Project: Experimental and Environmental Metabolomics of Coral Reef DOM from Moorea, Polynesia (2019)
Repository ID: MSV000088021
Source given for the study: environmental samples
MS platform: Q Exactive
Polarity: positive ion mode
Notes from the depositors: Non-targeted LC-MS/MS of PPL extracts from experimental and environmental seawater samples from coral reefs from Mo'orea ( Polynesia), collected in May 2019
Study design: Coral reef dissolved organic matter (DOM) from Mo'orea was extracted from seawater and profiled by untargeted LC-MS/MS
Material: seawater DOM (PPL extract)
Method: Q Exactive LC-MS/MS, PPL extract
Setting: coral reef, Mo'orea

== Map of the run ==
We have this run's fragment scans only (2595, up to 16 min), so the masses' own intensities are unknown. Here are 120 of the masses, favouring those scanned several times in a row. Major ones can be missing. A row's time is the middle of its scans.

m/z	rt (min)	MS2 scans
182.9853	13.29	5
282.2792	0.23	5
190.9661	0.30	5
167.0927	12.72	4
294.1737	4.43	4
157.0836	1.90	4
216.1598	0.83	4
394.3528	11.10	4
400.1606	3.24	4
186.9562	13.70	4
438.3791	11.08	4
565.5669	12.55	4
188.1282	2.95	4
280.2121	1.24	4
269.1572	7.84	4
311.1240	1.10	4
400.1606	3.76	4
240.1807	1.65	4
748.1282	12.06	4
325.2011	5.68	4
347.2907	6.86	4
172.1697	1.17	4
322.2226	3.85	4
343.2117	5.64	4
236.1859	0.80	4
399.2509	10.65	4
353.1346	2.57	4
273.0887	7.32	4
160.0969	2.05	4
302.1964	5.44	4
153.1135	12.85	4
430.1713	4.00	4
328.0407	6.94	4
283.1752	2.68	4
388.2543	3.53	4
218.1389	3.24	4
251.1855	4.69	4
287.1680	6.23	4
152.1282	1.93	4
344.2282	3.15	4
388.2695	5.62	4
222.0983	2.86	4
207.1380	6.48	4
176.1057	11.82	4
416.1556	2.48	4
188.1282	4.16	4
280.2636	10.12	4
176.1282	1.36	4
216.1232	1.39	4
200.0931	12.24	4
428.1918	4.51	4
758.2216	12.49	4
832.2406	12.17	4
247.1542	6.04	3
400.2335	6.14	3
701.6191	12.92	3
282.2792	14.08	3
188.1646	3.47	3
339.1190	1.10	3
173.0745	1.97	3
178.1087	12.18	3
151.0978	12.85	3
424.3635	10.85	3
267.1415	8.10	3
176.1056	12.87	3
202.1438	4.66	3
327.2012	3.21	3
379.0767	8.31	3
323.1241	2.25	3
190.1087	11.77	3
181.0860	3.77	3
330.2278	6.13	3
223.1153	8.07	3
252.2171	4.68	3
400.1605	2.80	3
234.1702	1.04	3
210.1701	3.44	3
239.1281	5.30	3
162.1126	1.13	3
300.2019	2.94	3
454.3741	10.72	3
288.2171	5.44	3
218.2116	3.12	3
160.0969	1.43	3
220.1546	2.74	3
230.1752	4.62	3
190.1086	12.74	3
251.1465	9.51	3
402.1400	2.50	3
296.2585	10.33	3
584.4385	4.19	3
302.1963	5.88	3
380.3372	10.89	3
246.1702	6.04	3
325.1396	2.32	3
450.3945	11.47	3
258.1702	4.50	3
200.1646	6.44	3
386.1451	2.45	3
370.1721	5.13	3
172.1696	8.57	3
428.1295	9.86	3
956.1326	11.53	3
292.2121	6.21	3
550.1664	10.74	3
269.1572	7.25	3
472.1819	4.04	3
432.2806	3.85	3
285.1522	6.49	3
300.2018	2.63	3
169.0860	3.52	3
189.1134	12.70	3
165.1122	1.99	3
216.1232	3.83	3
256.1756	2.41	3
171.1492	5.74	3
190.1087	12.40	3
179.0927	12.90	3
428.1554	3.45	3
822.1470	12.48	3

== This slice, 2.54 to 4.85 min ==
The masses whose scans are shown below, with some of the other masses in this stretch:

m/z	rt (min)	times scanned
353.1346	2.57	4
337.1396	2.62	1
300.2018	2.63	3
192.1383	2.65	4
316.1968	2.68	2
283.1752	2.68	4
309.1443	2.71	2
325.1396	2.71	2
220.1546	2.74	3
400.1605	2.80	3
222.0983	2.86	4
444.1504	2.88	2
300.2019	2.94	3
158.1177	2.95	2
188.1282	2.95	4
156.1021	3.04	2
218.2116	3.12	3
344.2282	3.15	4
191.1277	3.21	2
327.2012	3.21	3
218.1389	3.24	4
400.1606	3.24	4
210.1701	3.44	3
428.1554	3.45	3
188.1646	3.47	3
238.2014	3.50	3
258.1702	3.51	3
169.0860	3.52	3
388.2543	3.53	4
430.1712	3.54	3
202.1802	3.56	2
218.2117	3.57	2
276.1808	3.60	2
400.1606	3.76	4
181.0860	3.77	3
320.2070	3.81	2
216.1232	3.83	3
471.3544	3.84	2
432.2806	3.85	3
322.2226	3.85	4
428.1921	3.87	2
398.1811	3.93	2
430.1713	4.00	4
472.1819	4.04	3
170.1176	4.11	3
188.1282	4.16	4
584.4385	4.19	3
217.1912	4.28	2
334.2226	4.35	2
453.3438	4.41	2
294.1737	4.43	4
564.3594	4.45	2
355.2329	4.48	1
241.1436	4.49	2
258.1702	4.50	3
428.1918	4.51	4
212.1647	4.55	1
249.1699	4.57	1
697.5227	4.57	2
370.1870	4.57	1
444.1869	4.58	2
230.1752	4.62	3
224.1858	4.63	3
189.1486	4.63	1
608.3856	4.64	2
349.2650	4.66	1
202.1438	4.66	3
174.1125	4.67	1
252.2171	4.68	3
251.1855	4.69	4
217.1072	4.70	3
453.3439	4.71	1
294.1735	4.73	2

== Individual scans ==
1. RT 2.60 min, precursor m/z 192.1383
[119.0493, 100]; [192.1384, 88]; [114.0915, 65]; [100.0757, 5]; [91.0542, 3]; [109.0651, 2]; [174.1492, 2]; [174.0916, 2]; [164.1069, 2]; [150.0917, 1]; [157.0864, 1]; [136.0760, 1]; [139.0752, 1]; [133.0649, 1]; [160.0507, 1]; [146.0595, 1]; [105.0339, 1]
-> Tentatively DEET, CCN(CC)C(=O)c1cccc(C)c1 or a related isomer (C12H17NO, [M+H]+). (p = 0.60). Likely class: Benzene and substituted derivatives.
Peak formulas, by exact mass:
- 100.0757: C5H10NO+ loss of C7H8
- 114.0915: C6H12NO+ loss of C6H6
- 119.0493: C8H7O+ loss of C4H11N
- 192.1384: C12H18NO+ (precursor)
Chance of each structure for C12H17NO [M+H]+:
- DEET, CCN(CC)C(=O)c1cccc(C)c1, p=0.46
- N,N-diethyl-4-methylbenzamide, CCN(CC)C(=O)c1ccc(C)cc1, p=0.04
- not listed, p=0.50

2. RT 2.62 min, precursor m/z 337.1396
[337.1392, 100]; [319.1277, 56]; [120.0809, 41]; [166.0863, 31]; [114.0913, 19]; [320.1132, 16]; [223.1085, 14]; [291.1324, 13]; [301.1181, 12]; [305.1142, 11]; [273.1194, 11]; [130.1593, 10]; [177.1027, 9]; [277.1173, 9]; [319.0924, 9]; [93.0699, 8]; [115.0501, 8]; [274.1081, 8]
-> Likely formula C16H20N2O6 ([M+H]+, ion C16H21N2O6+). (p = 0.84).
Peak formulas, by exact mass:
- 93.0699: C7H9+
- 114.0913: C6H12NO+
- 115.0501: C4H7N2O2+
- 120.0809: C8H10N+
- 166.0863: C9H12NO2+
- 177.1027: C10H13N2O+
- 223.1085: C11H15N2O3+
- 274.1081: C15H16NO4+ loss of CH5NO2
- 301.1181: C16H17N2O4+ loss of 2 H2O
- 305.1142: C15H17N2O5+ loss of CH4O
- 320.1132: C16H18NO6+ loss of NH3
- 337.1392: C16H21N2O6+ (precursor)
Chance of each structure for C16H20N2O6 [M+H]+:
- O=C(O)CCCC(=O)NCC(=O)NC(Cc1ccccc1)C(=O)O (in silico), p=0.14
- not listed, p=0.86

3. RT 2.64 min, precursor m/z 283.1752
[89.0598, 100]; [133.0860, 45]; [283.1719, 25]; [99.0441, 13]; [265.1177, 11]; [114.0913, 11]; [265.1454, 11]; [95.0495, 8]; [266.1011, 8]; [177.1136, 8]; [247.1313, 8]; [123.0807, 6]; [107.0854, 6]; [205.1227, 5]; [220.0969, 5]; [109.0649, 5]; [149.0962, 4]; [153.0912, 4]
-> Tentatively Hexaethylene glycol, OCCOCCOCCOCCOCCOCCO (C12H26O7, [M+H]+). (p = 0.59).
Peak formulas, by exact mass:
- 89.0598: C4H9O2+
- 95.0495: C6H7O+
- 99.0441: C5H7O2+
- 107.0854: C8H11+
- 109.0649: C7H9O+
- 123.0807: C8H11O+
- 133.0860: C6H13O3+
- 149.0962: C10H13O+
- 153.0912: C9H13O2+
Chance of each structure for C12H26O7 [M+H]+:
- Hexaethylene glycol, OCCOCCOCCOCCOCCOCCO, p=0.59
- not listed, p=0.41

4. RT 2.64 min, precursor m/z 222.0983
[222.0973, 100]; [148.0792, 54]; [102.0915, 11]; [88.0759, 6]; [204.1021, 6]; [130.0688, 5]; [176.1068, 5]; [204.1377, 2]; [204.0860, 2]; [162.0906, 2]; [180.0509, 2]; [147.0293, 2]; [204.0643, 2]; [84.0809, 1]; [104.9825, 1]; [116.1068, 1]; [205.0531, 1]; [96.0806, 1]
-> Best ion formula, uncertain: C9H20NOS2+. This spectrum alone may not be enough to confirm it. (p = 0.68).
Peak formulas, by exact mass:
- 88.0759: C4H10NO+
- 102.0915: C5H12NO+
- 130.0688: C6H12NS+ loss of C3H8OS
- 148.0792: C6H14NOS+ loss of C3H6S
- 222.0973: C9H20NOS2+ (precursor)
Chance of each structure for C9H19NOS2 [M+H]+:
- CC(O)CN1CC(C)SSC(C)C1 (in silico), p=0.11
- not listed, p=0.89

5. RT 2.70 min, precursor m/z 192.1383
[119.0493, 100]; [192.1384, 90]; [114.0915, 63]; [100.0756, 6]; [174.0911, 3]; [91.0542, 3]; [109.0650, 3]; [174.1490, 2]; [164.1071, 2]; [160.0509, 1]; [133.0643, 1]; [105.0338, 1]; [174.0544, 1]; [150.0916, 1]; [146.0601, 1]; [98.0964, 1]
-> Tentatively DEET, CCN(CC)C(=O)c1cccc(C)c1 or a related isomer (C12H17NO, [M+H]+). (p = 0.60). Likely class: Benzene and substituted derivatives.
Peak formulas, by exact mass:
- 100.0756: C5H10NO+ loss of C7H8
- 114.0915: C6H12NO+ loss of C6H6
- 119.0493: C8H7O+ loss of C4H11N
- 192.1384: C12H18NO+ (precursor)
Chance of each structure for C12H17NO [M+H]+:
- DEET, CCN(CC)C(=O)c1cccc(C)c1, p=0.46
- N,N-diethyl-4-methylbenzamide, CCN(CC)C(=O)c1ccc(C)cc1, p=0.04
- not listed, p=0.50

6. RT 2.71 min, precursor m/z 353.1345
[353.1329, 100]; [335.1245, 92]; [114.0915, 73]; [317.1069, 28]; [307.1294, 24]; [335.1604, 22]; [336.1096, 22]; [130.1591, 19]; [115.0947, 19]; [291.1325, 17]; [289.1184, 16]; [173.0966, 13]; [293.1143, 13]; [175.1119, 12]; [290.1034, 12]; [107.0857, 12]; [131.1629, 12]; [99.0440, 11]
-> Best ion formula, uncertain: C16H21N2O7+. (p = 0.88).
Peak formulas, by exact mass:
- 99.0440: C5H7O2+
- 107.0857: C8H11+
- 114.0915: C6H12NO+
- 173.0966: C12H13O+
- 175.1119: C12H15O+
- 289.1184: C15H17N2O4+ loss of CH2O2 + H2O
- 290.1034: C15H16NO5+ loss of CH5NO2
- 293.1143: C14H17N2O5+ loss of C2H4O2
- 307.1294: C15H19N2O5+ loss of CH2O2
- 335.1245: C16H19N2O6+ loss of H2O
- 353.1329: C16H21N2O7+ (precursor)

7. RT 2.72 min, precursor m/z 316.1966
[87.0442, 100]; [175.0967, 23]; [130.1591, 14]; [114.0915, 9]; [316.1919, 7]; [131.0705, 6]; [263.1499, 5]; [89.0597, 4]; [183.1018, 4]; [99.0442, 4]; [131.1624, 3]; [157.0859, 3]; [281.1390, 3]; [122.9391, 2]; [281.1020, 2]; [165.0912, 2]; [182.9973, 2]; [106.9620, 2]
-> Best ion formula, uncertain: C12H30NO8+. (p = 0.58).
Peak formulas, by exact mass:
- 87.0442: C4H7O2+
- 89.0597: C4H9O2+
- 131.0705: C6H11O3+
- 263.1499: C12H23O6+ loss of 2 H2O + NH3
Chance of each structure for C12H26O8 [M+NH4]+:
- OCCOCCOCCOCC(O)OCCOCCO, p=0.13
- OCCOCCOCCOCCOCCOCC(O)O, p=0.07
- OCCOCCOCCOOCCOCCOCCO, p=0.05
- OCCOCCOCCOCCOCCOCCOO, p=0.03
- not listed, p=0.72

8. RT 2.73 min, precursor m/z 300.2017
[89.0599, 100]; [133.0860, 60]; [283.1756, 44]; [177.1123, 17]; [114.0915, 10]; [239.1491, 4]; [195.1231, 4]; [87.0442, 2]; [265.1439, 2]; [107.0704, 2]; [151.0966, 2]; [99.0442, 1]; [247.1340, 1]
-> Appears at about the same time as scan 3, and the two masses fit one molecule, C12H26O7, as [M+H]+ there and [M+NH4]+ here. Best structure, with high confidence: Hexaethylene glycol, OCCOCCOCCOCCOCCOCCO (C12H26O7, [M+NH4]+). (p = 0.94). Likely class: Organooxygen compounds.
Peak formulas, by exact mass:
- 89.0599: C4H9O2+ (piece *CCOCCO)
- 133.0860: C6H13O3+ (piece *CCOCCOCCO)
- 283.1756: C12H27O7+ loss of NH3
Chance of each structure for C12H26O7 [M+NH4]+:
- Hexaethylene glycol, OCCOCCOCCOCCOCCOCCO, p=0.94
- not listed, p=0.06

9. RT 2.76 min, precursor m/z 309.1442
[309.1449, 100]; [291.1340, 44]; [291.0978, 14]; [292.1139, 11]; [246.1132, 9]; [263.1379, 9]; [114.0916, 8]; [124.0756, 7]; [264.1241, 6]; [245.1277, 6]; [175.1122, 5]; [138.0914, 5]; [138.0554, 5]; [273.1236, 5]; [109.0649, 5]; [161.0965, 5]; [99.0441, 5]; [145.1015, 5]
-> Best ion formula, uncertain: C15H21N2O5+. (p = 0.63).
Peak formulas, by exact mass:
- 99.0441: C5H7O2+
- 109.0649: C7H9O+
- 114.0916: C6H12NO+
- 124.0756: C7H10NO+
- 138.0554: C7H8NO2+
- 138.0914: C8H12NO+
- 145.1015: C11H13+
- 161.0965: C11H13O+
- 175.1122: C12H15O+
- 245.1277: C14H17N2O2+ loss of CH2O2 + H2O
- 246.1132: C14H16NO3+ loss of CH5NO2
- 264.1241: C14H18NO4+ loss of CH3NO
- 273.1236: C15H17N2O3+ loss of 2 H2O
- 291.1340: C15H19N2O4+ loss of H2O
- 309.1449: C15H21N2O5+ (precursor)

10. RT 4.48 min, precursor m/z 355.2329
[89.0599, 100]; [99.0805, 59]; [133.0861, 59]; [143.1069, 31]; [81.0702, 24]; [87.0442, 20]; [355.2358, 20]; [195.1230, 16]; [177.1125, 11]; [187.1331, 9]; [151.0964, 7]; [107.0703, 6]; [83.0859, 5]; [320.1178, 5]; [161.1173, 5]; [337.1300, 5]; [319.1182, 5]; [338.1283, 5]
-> Likely formula C16H34O8 ([M+H]+, ion C16H35O8+). (p = 0.97).
Peak formulas, by exact mass:
- 81.0702: C6H9+
- 83.0859: C6H11+
- 87.0442: C4H7O2+
- 89.0599: C4H9O2+
- 99.0805: C6H11O+
- 107.0703: C4H11O3+
- 133.0861: C6H13O3+
- 143.1069: C8H15O2+
- 151.0964: C6H15O4+
- 161.1173: C8H17O3+
- 177.1125: C8H17O4+
- 187.1331: C10H19O3+
- 195.1230: C8H19O5+
- 355.2358: C16H35O8+ (precursor)

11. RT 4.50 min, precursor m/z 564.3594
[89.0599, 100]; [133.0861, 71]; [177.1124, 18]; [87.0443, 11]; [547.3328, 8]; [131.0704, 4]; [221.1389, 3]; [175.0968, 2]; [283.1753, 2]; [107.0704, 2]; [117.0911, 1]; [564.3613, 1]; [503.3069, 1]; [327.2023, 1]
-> Neutral formula C24H50O13 ([M+NH4]+); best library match dodecaethylene glycol, SMILES OCCOCCOCCOCCOCCOCCOCCOCCOCCOCCOCCOCCO. Stereochemistry is not determined. Compound class: Organooxygen compounds.
Peak formulas, by exact mass:
- 87.0443: C4H7O2+
- 89.0599: C4H9O2+ (piece *CCOCCO)
- 117.0911: C6H13O2+
- 131.0704: C6H11O3+
- 133.0861: C6H13O3+ (piece *CCOCCOCCO)
- 175.0968: C8H15O4+
- 177.1124: C8H17O4+ (piece *CCOCCOCCOCCO)
- 221.1389: C10H21O5+ (piece *CCOCCOCCOCCOCCO)
- 503.3069: C22H47O12+ (piece *OCCOCCOCCOCCOCCOCCOCCOCCOCCOCCOCCO)
- 547.3328: C24H51O13+ loss of NH3
- 564.3613: C24H54NO13+ (precursor)

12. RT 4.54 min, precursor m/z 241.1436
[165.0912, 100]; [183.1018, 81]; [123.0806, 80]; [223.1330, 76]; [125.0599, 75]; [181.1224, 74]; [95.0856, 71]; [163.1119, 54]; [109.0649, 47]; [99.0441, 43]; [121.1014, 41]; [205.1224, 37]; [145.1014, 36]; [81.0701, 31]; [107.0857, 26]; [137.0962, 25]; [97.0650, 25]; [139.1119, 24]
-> Ion formula C13H21O4+; adduct and structure open. (p = 1.00).
Peak formulas, by exact mass:
- 81.0701: C6H9+
- 95.0856: C7H11+
- 97.0650: C6H9O+
- 99.0441: C5H7O2+
- 107.0857: C8H11+
- 109.0649: C7H9O+
- 123.0806: C8H11O+
- 125.0599: C7H9O2+
- 137.0962: C9H13O+
- 139.1119: C9H15O+
- 145.1014: C11H13+
- 163.1119: C11H15O+ loss of C2H6O3
- 165.0912: C10H13O2+ loss of C3H8O2
- 181.1224: C11H17O2+ loss of C2H4O2
- 183.1018: C10H15O3+ loss of C3H6O
- 205.1224: C13H17O2+ loss of 2 H2O
- 223.1330: C13H19O3+ loss of H2O

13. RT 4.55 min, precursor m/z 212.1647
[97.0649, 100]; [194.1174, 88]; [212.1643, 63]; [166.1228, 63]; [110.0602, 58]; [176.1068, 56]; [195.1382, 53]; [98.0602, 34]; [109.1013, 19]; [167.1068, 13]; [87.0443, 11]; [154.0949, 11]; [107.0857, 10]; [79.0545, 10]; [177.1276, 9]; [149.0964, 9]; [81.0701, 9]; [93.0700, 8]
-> Ion formula C12H22NO2+; adduct and structure open. (p = 0.99).
Peak formulas, by exact mass:
- 79.0545: C6H7+
- 81.0701: C6H9+
- 87.0443: C4H7O2+
- 93.0700: C7H9+
- 97.0649: C6H9O+
- 98.0602: C5H8NO+
- 107.0857: C8H11+
- 109.1013: C8H13+
- 110.0602: C6H8NO+
- 149.0964: C10H13O+
- 166.1228: C10H16NO+ loss of C2H6O
- 167.1068: C10H15O2+ loss of C2H7N
- 177.1276: C12H17O+ loss of H2O + NH3
- 195.1382: C12H19O2+ loss of NH3
- 212.1643: C12H22NO2+ (precursor)

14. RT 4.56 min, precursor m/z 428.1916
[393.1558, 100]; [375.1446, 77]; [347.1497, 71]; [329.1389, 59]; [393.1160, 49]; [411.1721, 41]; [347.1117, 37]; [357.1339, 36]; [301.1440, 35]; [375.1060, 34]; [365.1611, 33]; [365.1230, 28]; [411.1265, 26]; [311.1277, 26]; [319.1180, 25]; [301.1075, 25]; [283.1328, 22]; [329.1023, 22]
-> Likely formula C20H26O9 ([M+NH4]+, ion C20H30NO9+). (p = 0.98).
Peak formulas, by exact mass:
- 283.1328: C18H19O3+
- 301.1075: C17H17O5+
- 301.1440: C18H21O4+
- 311.1277: C19H19O4+
- 319.1180: C17H19O6+
- 329.1023: C18H17O6+
- 329.1389: C19H21O5+
- 347.1497: C19H23O6+
- 357.1339: C20H21O6+
- 365.1230: C18H21O8+
- 375.1446: C20H23O7+ loss of 2 H2O + NH3
- 393.1558: C20H25O8+ loss of H2O + NH3

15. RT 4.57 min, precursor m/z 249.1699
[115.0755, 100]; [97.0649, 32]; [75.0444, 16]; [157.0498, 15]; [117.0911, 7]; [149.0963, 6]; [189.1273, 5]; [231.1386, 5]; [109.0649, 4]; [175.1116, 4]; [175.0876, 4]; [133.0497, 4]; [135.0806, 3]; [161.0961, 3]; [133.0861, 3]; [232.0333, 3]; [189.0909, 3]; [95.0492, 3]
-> Likely formula C12H24O5 ([M+H]+, ion C12H25O5+). (p = 0.97).
Peak formulas, by exact mass:
- 75.0444: C3H7O2+
- 97.0649: C6H9O+
- 109.0649: C7H9O+
- 115.0755: C6H11O2+
- 117.0911: C6H13O2+
- 149.0963: C10H13O+

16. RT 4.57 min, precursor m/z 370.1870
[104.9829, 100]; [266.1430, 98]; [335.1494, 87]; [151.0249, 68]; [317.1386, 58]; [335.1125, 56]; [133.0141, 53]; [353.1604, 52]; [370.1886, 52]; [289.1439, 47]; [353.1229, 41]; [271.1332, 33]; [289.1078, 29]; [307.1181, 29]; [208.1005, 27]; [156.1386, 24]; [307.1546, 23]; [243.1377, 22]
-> Ion formula C18H28NO7+; adduct and structure open. (p = 0.97).
Peak formulas, by exact mass:
- 104.9829: C2HO5+
- 133.0141: C4H5O5+
- 156.1386: C9H18NO+
- 243.1377: C16H19O2+
- 271.1332: C17H19O3+
- 289.1078: C16H17O5+
- 289.1439: C17H21O4+
- 307.1181: C16H19O6+
- 307.1546: C17H23O5+ loss of CH5NO2
- 317.1386: C18H21O5+ loss of 2 H2O + NH3
- 335.1494: C18H23O6+ loss of H2O + NH3
- 353.1604: C18H25O7+ loss of NH3
- 370.1886: C18H28NO7+ (precursor)

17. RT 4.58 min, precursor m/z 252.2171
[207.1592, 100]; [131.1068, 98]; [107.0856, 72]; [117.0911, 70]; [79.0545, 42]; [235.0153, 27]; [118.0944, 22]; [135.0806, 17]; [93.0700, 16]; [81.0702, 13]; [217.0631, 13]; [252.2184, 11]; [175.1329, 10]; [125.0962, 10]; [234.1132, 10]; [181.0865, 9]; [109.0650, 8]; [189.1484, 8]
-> Likely formula C12H26O4 ([M+NH4]+, ion C12H30NO4+). (p = 0.91). Likely class: Organooxygen compounds.
Peak formulas, by exact mass:
- 79.0545: C6H7+
- 81.0702: C6H9+
- 93.0700: C7H9+
- 107.0856: C8H11+
- 109.0650: C7H9O+
- 117.0911: C6H13O2+
- 125.0962: C8H13O+
- 131.1068: C7H15O2+
- 175.1329: C9H19O3+
- 189.1484: C10H21O3+
- 207.1592: C10H23O4+ loss of C2H7N
- 252.2184: C12H30NO4+ (precursor)

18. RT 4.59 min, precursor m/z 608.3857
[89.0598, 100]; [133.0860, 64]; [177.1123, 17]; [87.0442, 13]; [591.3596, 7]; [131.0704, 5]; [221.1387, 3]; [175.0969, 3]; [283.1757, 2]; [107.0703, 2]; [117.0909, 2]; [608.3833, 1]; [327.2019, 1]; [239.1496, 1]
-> C26H54O14, [M+NH4]+: HO-PEG13-OH or an isomer (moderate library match). OCCOCCOCCOCCOCCOCCOCCOCCOCCOCCOCCOCCOCCO.
Peak formulas, by exact mass:
- 87.0442: C4H7O2+
- 89.0598: C4H9O2+
- 117.0909: C6H13O2+
- 133.0860: C6H13O3+
- 177.1123: C8H17O4+
- 221.1387: C10H21O5+
- 608.3833: C26H58NO14+ (precursor)

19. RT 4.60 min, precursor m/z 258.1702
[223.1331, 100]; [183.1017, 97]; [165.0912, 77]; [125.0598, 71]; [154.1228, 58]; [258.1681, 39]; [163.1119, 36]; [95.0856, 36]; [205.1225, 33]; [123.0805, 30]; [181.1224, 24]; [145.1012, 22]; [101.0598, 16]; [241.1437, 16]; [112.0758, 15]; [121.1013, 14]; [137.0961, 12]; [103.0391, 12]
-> Ion formula C13H24NO4+; adduct and structure open. (p = 1.00).
Peak formulas, by exact mass:
- 95.0856: C7H11+
- 101.0598: C5H9O2+
- 103.0391: C4H7O3+
- 123.0805: C8H11O+
- 125.0598: C7H9O2+
- 137.0961: C9H13O+
- 145.1012: C11H13+
- 154.1228: C9H16NO+
- 163.1119: C11H15O+
- 165.0912: C10H13O2+
- 181.1224: C11H17O2+ loss of C2H7NO2
- 183.1017: C10H15O3+ loss of C3H9NO
- 205.1225: C13H17O2+ loss of 2 H2O + NH3
- 223.1331: C13H19O3+ loss of H2O + NH3
- 241.1437: C13H21O4+ loss of NH3
- 258.1681: C13H24NO4+ (precursor)

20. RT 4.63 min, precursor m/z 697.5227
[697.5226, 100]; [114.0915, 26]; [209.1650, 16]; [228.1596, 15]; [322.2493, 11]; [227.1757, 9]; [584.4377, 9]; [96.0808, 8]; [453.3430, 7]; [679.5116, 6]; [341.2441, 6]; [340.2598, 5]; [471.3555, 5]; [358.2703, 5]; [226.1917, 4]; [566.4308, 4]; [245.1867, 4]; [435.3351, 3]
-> Likely NCCCCCC(=O)NCCCCCC(=O)NCCCCCC(=O)NCCCCCC(=O)NCCCCCC(=O)NCCCCCC(=O)O (C36H68N6O7, [M+H]+). (p = 0.79).
Peak formulas, by exact mass:
- 96.0808: C6H10N+
- 114.0915: C6H12NO+ (piece *C(=O)CCCCCN)
- 209.1650: C12H21N2O+
- 226.1917: C12H24N3O+
- 227.1757: C12H23N2O2+ (piece *C(=O)CCCCCNC(=O)CCCCCN)
- 228.1596: C12H22NO3+ (piece *CCCCCC(=O)NCCCCCC(=O)O)
- 245.1867: C12H25N2O3+ (piece *NCCCCCC(=O)NCCCCCC(=O)O)
- 322.2493: C18H32N3O2+
- 340.2598: C18H34N3O3+ (piece *C(=O)CCCCCNC(=O)CCCCCNC(=O)CCCCCN)
- 358.2703: C18H36N3O4+ (piece *NCCCCCC(=O)NCCCCCC(=O)NCCCCCC(=O)O)
- 435.3351: C26H45NO4+•
- 453.3430: C24H45N4O4+ (piece *C(=O)CCCCCNC(=O)CCCCCNC(=O)CCCCCNC(=O)CCCCCN)
- 471.3555: C24H47N4O5+ (piece *NCCCCCC(=O)NCCCCCC(=O)NCCCCCC(=O)NCCCCCC(=O)O)
- 584.4377: C30H58N5O6+
- 679.5116: C36H67N6O6+ loss of H2O
- 697.5226: C36H69N6O7+ (precursor)
Chance of each structure for C36H68N6O7 [M+H]+:
- NCCCCCC(=O)NCCCCCC(=O)NCCCCCC(=O)NCCCCCC(=O)NCCCCCC(=O)NCCCCCC(=O)O, p=0.79
- not listed, p=0.21

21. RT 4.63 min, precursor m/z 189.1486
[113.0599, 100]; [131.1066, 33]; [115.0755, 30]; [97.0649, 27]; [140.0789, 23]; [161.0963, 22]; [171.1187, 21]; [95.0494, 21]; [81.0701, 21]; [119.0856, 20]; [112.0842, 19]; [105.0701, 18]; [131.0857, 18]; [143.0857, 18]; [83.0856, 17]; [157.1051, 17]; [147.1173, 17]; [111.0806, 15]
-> Likely formula C10H20O3 ([M+H]+, ion C10H21O3+).

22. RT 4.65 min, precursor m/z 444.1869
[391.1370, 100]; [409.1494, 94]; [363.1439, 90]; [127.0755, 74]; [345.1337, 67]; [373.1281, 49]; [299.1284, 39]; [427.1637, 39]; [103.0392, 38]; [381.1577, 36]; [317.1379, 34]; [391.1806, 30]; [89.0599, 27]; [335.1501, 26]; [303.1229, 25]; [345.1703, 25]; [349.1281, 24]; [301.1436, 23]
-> Likely formula C20H26O10 ([M+NH4]+, ion C20H30NO10+). (p = 0.95).
Peak formulas, by exact mass:
- 89.0599: C4H9O2+
- 103.0392: C4H7O3+
- 127.0755: C7H11O2+
- 299.1284: C18H19O4+
- 301.1436: C18H21O4+
- 303.1229: C17H19O5+
- 317.1379: C18H21O5+
- 335.1501: C18H23O6+
- 345.1337: C19H21O6+
- 349.1281: C18H21O7+
- 363.1439: C19H23O7+
- 373.1281: C20H21O7+
- 409.1494: C20H25O9+ loss of H2O + NH3

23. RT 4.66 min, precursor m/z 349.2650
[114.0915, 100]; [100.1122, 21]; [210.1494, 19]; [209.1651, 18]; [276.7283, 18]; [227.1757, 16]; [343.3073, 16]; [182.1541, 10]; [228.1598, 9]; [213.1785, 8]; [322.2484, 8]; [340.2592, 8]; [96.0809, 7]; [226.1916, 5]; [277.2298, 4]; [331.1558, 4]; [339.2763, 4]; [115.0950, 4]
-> By mass alone: 114.0915 C6H12NO+, 100.1122 C6H14N+, 96.0809 C6H10N+. No formula scored well. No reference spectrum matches.

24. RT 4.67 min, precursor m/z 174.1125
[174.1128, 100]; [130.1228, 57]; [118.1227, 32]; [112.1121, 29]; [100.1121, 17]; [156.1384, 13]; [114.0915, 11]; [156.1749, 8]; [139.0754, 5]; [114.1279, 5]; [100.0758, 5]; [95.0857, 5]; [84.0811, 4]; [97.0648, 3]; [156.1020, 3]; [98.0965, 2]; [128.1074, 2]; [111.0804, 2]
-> Ion formula C8H16NO3+; adduct and structure open. Possibly formed in the source. (p = 0.99).
Peak formulas, by exact mass:
- 84.0811: C5H10N+ loss of C3H6O3
- 95.0857: C7H11+ loss of CH5NO3
- 97.0648: C6H9O+ loss of C2H7NO2
- 98.0965: C6H12N+ loss of C2H4O3
- 100.0758: C5H10NO+ loss of C3H6O2
- 100.1121: C6H14N+ loss of C2H2O3
- 112.1121: C7H14N+ loss of CH2O3
- 114.0915: C6H12NO+ loss of C2H4O2
- 118.1227: C6H16NO+ loss of C2O2
- 128.1074: C7H14NO+ loss of CH2O2
- 130.1228: C7H16NO+ loss of CO2
- 139.0754: C8H11O2+ loss of H2O + NH3
- 156.1020: C8H14NO2+ loss of H2O
- 174.1128: C8H16NO3+ (precursor)

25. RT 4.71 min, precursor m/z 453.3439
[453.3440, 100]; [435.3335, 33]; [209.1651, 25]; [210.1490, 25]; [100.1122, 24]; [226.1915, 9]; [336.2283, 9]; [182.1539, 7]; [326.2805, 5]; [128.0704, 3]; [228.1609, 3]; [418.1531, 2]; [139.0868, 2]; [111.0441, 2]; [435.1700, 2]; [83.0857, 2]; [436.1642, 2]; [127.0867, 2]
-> Ion formula C24H45N4O4+; adduct and structure open. (p = 1.00). Likely class: Lactams.
Peak formulas, by exact mass:
- 83.0857: C6H11+
- 100.1122: C6H14N+
- 111.0441: C6H7O2+
- 127.0867: C6H11N2O+
- 128.0704: C6H10NO2+
- 139.0868: C7H11N2O+
- 182.1539: C11H20NO+
- 209.1651: C12H21N2O+
- 210.1490: C12H20NO2+
- 226.1915: C12H24N3O+
- 326.2805: C18H36N3O2+
- 336.2283: C18H30N3O3+
- 435.3335: C24H43N4O3+ loss of H2O
- 453.3440: C24H45N4O4+ (precursor)

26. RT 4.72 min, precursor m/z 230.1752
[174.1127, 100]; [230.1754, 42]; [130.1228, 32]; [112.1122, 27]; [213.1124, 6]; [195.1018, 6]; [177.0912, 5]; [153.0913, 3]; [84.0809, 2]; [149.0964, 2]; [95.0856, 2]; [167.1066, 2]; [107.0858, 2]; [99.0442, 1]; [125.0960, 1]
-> Likely Icaridin, CCC(C)OC(=O)N1CCCCC1CCO (C12H23NO3, [M+H]+). (p = 0.81). Likely class: Piperidines.
Peak formulas, by exact mass:
- 112.1122: C7H14N+
- 130.1228: C7H16NO+ (piece *N1CCCCC1CCO)
- 174.1127: C8H16NO3+ (piece *OC(=O)N1CCCCC1CCO)
- 230.1754: C12H24NO3+ (precursor)
Chance of each structure for C12H23NO3 [M+H]+:
- Icaridin, CCC(C)OC(=O)N1CCCCC1CCO, p=0.81
- not listed, p=0.19

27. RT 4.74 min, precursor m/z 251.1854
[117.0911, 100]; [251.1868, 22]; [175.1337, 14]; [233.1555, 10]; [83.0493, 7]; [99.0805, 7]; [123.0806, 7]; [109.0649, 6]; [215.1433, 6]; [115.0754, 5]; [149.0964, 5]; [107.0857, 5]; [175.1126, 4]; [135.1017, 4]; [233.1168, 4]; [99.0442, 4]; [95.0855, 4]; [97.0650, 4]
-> Likely formula C12H26O5 ([M+H]+, ion C12H27O5+). (p = 0.99). Likely class: Organooxygen compounds.
Peak formulas, by exact mass:
- 83.0493: C5H7O+
- 99.0805: C6H11O+
- 107.0857: C8H11+
- 109.0649: C7H9O+
- 115.0754: C6H11O2+
- 117.0911: C6H13O2+
- 123.0806: C8H11O+
- 149.0964: C10H13O+
- 175.1337: C9H19O3+ loss of C3H8O2
- 251.1868: C12H27O5+ (precursor)

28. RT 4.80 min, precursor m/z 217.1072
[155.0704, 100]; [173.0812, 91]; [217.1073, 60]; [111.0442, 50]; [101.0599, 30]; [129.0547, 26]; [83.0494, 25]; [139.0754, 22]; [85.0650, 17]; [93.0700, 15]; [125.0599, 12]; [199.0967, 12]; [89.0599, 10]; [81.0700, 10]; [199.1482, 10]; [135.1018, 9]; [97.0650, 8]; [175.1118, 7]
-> Ion formula C10H17O5+; adduct and structure open. (p = 0.99).
Peak formulas, by exact mass:
- 81.0700: C6H9+
- 83.0494: C5H7O+
- 85.0650: C5H9O+
- 89.0599: C4H9O2+
- 93.0700: C7H9+
- 97.0650: C6H9O+
- 101.0599: C5H9O2+
- 111.0442: C6H7O2+
- 125.0599: C7H9O2+ loss of C3H8O3
- 129.0547: C6H9O3+ loss of C4H8O2
- 135.1018: C6H15O3+ loss of C4H2O2
- 139.0754: C8H11O2+ loss of C2H6O3
- 155.0704: C8H11O3+ loss of C2H6O2
- 173.0812: C8H13O4+ loss of C2H4O
- 199.0967: C10H15O4+ loss of H2O
- 217.1073: C10H17O5+ (precursor)

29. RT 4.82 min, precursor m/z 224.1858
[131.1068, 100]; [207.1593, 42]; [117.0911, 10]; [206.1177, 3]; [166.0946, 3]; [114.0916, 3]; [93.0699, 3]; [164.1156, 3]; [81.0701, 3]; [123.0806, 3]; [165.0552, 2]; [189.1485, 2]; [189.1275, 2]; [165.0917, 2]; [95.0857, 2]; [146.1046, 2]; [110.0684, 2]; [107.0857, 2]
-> Likely formula C10H22O4 ([M+NH4]+, ion C10H26NO4+). (p = 0.96). Likely class: Organooxygen compounds.
Peak formulas, by exact mass:
- 117.0911: C6H13O2+
- 131.1068: C7H15O2+
- 207.1593: C10H23O4+ loss of NH3
Chance of each structure for C10H22O4 [M+NH4]+:
- COCC(C)OCC(C)OCC(C)O, p=0.08
- 3-[3-(3-methoxypropoxy)propoxy]propan-1-ol, COCCCOCCCOCCCO, p=0.07
- 1-[1-(2-methoxypropoxy)propan-2-yloxy]propan-2-ol, COC(C)COCC(C)OCC(C)O, p=0.07
- 1-[2-(2-methoxypropoxy)propoxy]propan-2-ol, COC(C)COC(C)COCC(C)O, p=0.03
- not listed, p=0.75

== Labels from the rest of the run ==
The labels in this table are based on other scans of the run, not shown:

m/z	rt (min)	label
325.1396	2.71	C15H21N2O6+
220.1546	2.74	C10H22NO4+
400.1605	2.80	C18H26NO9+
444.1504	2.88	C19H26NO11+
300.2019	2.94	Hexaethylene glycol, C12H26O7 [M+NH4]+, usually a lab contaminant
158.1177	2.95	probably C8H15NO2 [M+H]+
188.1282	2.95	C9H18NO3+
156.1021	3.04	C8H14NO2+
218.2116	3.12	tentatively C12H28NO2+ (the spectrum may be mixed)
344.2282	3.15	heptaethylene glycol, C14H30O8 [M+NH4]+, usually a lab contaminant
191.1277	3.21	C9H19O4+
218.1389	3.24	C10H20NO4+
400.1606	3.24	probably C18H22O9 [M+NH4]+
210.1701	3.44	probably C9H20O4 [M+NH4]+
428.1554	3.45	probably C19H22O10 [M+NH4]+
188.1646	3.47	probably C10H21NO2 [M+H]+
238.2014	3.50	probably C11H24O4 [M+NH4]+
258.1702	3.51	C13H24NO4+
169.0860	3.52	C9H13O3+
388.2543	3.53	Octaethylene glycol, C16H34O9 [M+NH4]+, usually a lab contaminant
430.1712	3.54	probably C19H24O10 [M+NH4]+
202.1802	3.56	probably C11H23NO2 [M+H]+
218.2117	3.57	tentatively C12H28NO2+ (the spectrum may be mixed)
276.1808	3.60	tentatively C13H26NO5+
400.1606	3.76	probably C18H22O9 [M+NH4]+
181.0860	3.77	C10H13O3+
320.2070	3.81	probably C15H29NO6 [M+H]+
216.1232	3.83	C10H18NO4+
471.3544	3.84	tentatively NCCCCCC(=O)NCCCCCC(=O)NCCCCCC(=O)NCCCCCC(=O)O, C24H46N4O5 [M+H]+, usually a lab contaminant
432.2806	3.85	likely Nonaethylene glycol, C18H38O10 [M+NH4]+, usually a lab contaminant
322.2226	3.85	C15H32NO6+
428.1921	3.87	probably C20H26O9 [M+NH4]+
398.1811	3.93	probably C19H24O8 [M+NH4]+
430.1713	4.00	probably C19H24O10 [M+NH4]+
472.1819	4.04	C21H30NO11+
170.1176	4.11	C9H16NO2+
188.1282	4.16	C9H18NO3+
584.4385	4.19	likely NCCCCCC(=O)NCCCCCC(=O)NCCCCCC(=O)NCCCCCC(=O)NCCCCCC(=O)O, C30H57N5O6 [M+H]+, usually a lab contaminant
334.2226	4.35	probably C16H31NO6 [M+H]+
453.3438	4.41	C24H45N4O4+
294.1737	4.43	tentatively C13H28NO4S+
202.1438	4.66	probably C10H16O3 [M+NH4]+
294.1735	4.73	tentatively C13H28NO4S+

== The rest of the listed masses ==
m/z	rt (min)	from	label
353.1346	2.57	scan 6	tentatively C16H21N2O7+
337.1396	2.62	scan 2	probably C16H20N2O6 [M+H]+
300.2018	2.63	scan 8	Hexaethylene glycol, C12H26O7 [M+NH4]+, usually a lab contaminant
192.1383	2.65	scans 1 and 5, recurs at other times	tentatively DEET or an isomer, C12H17NO [M+H]+ (perhaps background, or a peak's tail)
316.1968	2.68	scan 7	tentatively C12H30NO8+
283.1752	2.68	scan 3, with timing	probably [M+H]+ of the molecule that gives 300.2018 (Hexaethylene glycol), usually a lab contaminant
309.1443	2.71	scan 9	tentatively C15H21N2O5+
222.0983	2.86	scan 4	tentatively C9H20NOS2+
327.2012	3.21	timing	probably [M+H]+ of the molecule that gives 344.2282 (heptaethylene glycol), usually a lab contaminant
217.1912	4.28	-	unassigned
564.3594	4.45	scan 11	putatively dodecaethylene glycol, C24H50O13 [M+NH4]+, usually a lab contaminant
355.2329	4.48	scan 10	probably C16H34O8 [M+H]+
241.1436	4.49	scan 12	C13H21O4+
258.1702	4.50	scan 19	C13H24NO4+
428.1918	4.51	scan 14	probably C20H26O9 [M+NH4]+
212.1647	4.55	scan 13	C12H22NO2+
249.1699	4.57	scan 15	probably C12H24O5 [M+H]+
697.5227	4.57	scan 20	likely NCCCCCC(=O)NCCCCCC(=O)NCCCCCC(=O)NCCCCCC(=O)NCCCCCC(=O)NCCCCCC(=O)O, C36H68N6O7 [M+H]+, usually a lab contaminant
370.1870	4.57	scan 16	C18H28NO7+
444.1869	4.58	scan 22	probably C20H26O10 [M+NH4]+
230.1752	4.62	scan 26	likely Icaridin, C12H23NO3 [M+H]+
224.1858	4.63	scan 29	probably C10H22O4 [M+NH4]+
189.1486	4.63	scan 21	probably C10H20O3 [M+H]+
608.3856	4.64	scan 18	tentatively HO-PEG13-OH or an isomer, C26H54O14 [M+NH4]+, usually a lab contaminant
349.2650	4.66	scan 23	unassigned
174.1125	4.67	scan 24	C8H16NO3+
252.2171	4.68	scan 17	probably C12H26O4 [M+NH4]+
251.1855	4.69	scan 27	probably C12H26O5 [M+H]+
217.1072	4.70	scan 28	C10H17O5+
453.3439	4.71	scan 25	C24H45N4O4+

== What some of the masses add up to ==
- At 2.63 min, 2 masses probably come from one molecule, Hexaethylene glycol (C12H26O7), usually a lab contaminant: 300.2018 [M+NH4]+ and 283.1752 [M+H]+.
- At 3.15 min, 2 masses probably come from one molecule, heptaethylene glycol (C14H30O8), usually a lab contaminant: 344.2282 [M+NH4]+ and 327.2012 [M+H]+.